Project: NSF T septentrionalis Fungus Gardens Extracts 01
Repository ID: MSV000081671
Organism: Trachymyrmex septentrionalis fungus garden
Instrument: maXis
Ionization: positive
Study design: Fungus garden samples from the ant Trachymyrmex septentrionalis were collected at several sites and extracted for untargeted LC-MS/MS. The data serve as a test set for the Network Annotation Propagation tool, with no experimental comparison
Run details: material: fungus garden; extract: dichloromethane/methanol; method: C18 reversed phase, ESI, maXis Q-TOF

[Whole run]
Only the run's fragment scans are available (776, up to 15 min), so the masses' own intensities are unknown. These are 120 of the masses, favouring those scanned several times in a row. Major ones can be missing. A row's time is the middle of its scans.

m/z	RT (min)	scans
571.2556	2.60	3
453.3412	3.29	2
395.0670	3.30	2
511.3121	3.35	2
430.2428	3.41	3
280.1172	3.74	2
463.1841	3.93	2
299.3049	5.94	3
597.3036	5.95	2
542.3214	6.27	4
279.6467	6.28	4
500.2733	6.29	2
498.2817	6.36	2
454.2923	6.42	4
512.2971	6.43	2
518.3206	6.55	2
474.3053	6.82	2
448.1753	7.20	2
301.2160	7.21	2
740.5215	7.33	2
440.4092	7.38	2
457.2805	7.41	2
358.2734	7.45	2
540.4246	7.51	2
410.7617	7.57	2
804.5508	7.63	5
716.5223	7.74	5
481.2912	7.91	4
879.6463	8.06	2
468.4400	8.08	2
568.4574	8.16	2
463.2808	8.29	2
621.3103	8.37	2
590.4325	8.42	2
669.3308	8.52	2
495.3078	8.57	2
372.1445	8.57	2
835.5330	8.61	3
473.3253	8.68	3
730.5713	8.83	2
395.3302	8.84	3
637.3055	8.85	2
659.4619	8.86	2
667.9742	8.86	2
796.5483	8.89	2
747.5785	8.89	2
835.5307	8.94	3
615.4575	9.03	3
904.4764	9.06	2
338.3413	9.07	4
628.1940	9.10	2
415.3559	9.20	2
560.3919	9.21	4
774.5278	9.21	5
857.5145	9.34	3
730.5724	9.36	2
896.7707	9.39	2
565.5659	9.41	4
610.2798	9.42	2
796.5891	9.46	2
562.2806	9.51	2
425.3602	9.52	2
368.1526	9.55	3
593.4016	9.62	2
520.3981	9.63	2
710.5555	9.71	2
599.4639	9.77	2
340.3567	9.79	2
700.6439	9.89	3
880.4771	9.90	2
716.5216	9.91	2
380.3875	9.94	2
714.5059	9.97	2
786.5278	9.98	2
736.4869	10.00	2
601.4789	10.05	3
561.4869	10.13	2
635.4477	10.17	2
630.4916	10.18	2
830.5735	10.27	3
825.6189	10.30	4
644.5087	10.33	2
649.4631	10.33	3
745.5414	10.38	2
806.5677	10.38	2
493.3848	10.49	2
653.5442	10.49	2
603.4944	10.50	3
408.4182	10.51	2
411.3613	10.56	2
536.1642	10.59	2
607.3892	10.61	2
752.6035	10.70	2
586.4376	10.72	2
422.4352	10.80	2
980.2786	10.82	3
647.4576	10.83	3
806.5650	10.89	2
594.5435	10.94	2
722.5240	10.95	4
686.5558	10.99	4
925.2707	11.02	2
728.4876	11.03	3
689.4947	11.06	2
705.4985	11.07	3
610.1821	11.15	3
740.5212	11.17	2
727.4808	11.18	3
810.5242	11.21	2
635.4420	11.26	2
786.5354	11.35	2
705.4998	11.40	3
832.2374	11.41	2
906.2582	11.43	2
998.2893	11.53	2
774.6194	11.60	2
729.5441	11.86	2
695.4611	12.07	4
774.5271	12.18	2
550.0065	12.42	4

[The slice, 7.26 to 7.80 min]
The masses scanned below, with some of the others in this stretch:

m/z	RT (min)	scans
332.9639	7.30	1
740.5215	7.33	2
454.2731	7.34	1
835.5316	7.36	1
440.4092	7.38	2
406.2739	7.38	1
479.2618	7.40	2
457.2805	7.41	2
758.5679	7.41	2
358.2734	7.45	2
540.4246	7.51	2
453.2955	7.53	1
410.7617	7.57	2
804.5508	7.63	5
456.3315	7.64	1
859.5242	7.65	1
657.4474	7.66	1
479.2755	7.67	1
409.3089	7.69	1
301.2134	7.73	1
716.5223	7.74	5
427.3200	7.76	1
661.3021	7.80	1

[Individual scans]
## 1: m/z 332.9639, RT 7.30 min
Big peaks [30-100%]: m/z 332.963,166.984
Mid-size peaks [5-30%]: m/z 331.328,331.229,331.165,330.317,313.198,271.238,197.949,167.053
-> Reads as inorganic or metal-containing ion. Confidence 0.80.

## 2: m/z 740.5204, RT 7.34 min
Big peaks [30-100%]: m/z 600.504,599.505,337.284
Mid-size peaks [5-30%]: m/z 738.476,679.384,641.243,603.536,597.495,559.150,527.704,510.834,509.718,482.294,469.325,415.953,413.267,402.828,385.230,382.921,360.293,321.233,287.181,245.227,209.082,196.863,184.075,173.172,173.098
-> Ion formula C41H75NO8P+; adduct and structure open. Confidence 0.96. Class: Glycerophospholipids.
Peaks:
603.536: C39H71O4+ (loss of C2H4NO4P)
599.505: C39H67O4+ (loss of C2H8NO4P)
413.267: C19H42O7P+
245.227: C18H29+
184.075: C12H10NO+

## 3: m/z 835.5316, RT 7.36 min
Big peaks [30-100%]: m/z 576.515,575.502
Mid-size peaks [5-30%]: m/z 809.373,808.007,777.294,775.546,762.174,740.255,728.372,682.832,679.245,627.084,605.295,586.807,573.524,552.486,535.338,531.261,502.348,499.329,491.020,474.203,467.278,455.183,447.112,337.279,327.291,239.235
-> C43H80O13P+; most likely C43H79O13P as [M+H]+. No structure assigned.

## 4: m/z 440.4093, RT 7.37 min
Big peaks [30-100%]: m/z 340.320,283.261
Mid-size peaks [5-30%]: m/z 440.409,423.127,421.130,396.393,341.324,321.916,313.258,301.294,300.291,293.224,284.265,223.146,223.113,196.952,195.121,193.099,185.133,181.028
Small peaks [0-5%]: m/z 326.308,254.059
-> Ion formula probably C27H54NO3+. A better scan would help confirm this.

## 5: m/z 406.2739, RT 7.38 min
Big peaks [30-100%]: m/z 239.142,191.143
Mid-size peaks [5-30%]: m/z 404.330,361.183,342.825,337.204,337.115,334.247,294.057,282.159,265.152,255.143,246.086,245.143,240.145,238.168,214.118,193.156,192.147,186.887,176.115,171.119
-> Ion formula probably C27H36NO2+. A better scan would help confirm this. Confidence 0.71.
Peaks:
337.204: C22H27NO2+•
239.142: C17H19O+ (loss of C10H17NO)
191.143: C13H19O+

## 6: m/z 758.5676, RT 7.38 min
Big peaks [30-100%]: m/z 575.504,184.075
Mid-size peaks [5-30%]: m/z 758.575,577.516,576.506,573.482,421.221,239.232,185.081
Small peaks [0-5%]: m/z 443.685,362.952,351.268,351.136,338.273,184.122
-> C42H81NO8P+; most likely C42H80NO8P as [M+H]+. No structure assigned. Confidence 0.86. Class: Glycerophospholipids.
Peaks:
758.575: C42H81NO8P+ precursor
577.516: C37H69O4+ (loss of C5H12NO4P)
575.504: C37H67O4+ (loss of C5H14NO4P)
351.268: C25H35O+
184.075: C12H10NO+

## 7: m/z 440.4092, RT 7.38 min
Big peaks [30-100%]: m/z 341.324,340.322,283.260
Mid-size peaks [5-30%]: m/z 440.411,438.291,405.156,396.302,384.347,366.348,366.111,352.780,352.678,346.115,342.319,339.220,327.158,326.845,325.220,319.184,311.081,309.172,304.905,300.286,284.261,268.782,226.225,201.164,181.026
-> Ion formula probably C27H54NO3+.

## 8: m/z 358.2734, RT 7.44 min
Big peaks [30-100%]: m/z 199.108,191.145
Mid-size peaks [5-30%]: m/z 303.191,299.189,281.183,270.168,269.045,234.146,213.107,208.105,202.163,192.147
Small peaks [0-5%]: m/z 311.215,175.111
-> Ion formula probably C23H36NO2+. A better scan would help confirm this. Some main peaks are unassigned, so the spectrum may be mixed.

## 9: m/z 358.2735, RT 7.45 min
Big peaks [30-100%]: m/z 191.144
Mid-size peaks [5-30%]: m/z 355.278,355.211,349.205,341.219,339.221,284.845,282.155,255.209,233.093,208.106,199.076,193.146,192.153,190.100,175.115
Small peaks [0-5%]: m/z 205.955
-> Ion formula probably C23H36NO2+. A better scan would help confirm this.

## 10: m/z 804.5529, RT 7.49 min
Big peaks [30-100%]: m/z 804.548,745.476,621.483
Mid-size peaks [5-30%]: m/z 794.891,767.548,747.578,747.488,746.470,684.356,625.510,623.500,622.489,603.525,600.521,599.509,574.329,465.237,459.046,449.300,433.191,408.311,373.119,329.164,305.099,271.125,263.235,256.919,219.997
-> Ion formula probably C44H80NNaO8P+. A better scan would help confirm this. Confidence 0.69.
Peaks:
804.548: C44H80NNaO8P+ precursor
767.548: C43H78NO8P+•
746.470: C40H70NNaO8P+ (loss of C4H10)
745.476: C41H71NaO8P+ (loss of C3H9N)
465.237: C23H39NaO6P+
408.311: C24H42NO4+
263.235: C16H32NaO+
219.997: C4H8NNaO6P+

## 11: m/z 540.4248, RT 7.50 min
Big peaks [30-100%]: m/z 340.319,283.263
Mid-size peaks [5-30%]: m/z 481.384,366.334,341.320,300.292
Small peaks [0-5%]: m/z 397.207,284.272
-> Ion formula probably C31H58NO6+. A better scan would help confirm this. Confidence 0.83.
Peaks:
340.319: C21H42NO2+
283.263: C18H35O2+

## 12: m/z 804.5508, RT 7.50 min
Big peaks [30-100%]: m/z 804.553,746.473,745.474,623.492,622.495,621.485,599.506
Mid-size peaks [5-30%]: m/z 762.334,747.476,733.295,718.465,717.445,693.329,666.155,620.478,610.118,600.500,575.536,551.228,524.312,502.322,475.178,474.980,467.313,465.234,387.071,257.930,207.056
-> A weak lead: PC 36:4, C44H80NO8P, [M+Na]+. Confidence 0.50.
Peaks:
804.553: C44H80NNaO8P+ precursor
746.473: C40H70NNaO8P+ (loss of C4H10)
745.474: C41H71NaO8P+ (loss of C3H9N)
717.445: C39H67NaO8P+ (loss of C5H13N)
575.536: C36H72NaO3+

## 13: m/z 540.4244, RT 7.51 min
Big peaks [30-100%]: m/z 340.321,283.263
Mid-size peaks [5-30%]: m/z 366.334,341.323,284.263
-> Ion formula probably C31H58NO6+. A better scan would help confirm this. Confidence 0.83.
Peaks:
340.321: C21H42NO2+
283.263: C18H35O2+

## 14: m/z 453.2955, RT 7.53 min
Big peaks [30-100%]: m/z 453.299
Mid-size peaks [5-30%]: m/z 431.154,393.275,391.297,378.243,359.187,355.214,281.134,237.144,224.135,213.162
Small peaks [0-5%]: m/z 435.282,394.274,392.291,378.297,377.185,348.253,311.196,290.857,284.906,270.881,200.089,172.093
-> Ion formula probably C27H42NaO4+. Another ion of the same compound would help confirm this.

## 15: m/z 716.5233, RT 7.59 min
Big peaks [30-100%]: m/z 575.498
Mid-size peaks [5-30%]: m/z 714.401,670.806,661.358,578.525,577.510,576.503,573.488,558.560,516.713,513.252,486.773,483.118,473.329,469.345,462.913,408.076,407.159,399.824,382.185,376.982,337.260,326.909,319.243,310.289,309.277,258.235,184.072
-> Ion formula probably C39H75NO8P+.

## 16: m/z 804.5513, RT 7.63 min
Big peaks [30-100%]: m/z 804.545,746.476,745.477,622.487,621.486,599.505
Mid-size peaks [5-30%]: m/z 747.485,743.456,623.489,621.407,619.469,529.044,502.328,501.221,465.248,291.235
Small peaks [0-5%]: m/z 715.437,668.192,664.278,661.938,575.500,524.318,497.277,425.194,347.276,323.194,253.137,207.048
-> A weak lead: PC 36:4, C44H80NO8P, [M+Na]+. Confidence 0.53.
Peaks:
804.545: C44H80NNaO8P+ precursor
745.477: C41H71NaO8P+ (loss of C3H9N)

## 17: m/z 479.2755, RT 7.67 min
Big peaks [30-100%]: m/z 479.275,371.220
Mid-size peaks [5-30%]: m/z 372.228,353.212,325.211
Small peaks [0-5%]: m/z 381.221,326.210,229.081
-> Ion formula probably C28H40NaO5+. Another ion of the same compound would help confirm this. Confidence 0.66.
Peaks:
479.275: C28H40NaO5+ precursor
353.212: C23H29O3+ (loss of C5H11NaO2)

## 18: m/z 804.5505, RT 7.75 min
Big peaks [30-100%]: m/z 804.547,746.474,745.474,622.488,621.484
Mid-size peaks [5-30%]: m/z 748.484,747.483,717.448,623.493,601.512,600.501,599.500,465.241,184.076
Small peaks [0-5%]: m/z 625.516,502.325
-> A weak lead: PC 36:4, C44H80NO8P, [M+Na]+. Confidence 0.54.
Peaks:
804.547: C44H80NNaO8P+ precursor
746.474: C40H70NNaO8P+ (loss of C4H10)
745.474: C41H71NaO8P+ (loss of C3H9N)
717.448: C39H67NaO8P+ (loss of C5H13N)
502.325: C24H50NNaO6P+
465.241: C25H38O6P+
184.076: C12H10NO+

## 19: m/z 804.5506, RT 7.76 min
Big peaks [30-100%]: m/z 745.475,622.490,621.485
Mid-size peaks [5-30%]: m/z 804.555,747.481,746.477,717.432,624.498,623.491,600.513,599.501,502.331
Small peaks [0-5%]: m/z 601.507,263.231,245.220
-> A weak lead: PC 36:4, C44H80NO8P, [M+Na]+. Confidence 0.54.
Peaks:
804.555: C44H80NNaO8P+ precursor
747.481: C40H71NNaO8P+•
745.475: C41H71NaO8P+ (loss of C3H9N)
502.331: C26H49NO6P+

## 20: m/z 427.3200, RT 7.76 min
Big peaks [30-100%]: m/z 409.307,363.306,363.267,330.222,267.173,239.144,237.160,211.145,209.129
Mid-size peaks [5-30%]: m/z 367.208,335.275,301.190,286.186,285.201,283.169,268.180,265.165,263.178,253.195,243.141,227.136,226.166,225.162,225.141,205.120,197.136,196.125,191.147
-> Ion formula probably C28H43O3+.

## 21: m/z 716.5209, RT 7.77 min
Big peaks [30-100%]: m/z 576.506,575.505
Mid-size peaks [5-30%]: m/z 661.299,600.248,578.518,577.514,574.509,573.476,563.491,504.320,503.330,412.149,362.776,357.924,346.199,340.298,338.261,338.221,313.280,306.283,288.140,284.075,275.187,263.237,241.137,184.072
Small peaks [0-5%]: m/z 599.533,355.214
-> Ion formula C39H75NO8P+; adduct and structure open. Confidence 0.98. Class: Glycerophospholipids.
Peaks:
575.505: C37H67O4+ (loss of C2H8NO4P)
340.298: C24H38N+
263.237: C18H31O+
184.072: C5H15NO4P+

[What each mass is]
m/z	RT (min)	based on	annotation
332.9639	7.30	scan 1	probably an inorganic or metal-containing ion
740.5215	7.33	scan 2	C41H75NO8P+
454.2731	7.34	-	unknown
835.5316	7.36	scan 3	probably C43H79O13P [M+H]+
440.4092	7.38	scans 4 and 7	tentatively C27H54NO3+
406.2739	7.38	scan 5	tentatively C27H36NO2+
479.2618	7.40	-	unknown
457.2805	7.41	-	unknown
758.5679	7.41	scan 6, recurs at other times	probably C42H80NO8P [M+H]+ (perhaps background, or a peak's tail)
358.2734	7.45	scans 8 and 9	tentatively C23H36NO2+ (the spectrum may be mixed)
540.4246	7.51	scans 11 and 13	tentatively C31H58NO6+
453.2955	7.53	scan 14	tentatively C27H42NaO4+
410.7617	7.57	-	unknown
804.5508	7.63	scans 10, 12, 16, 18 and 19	tentatively PC 36:4, C44H80NO8P [M+Na]+
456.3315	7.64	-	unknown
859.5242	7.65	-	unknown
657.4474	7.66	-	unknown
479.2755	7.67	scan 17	tentatively C28H40NaO5+
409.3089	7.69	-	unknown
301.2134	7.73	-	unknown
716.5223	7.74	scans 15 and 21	tentatively C39H75NO8P+
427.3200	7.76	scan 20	tentatively C28H43O3+
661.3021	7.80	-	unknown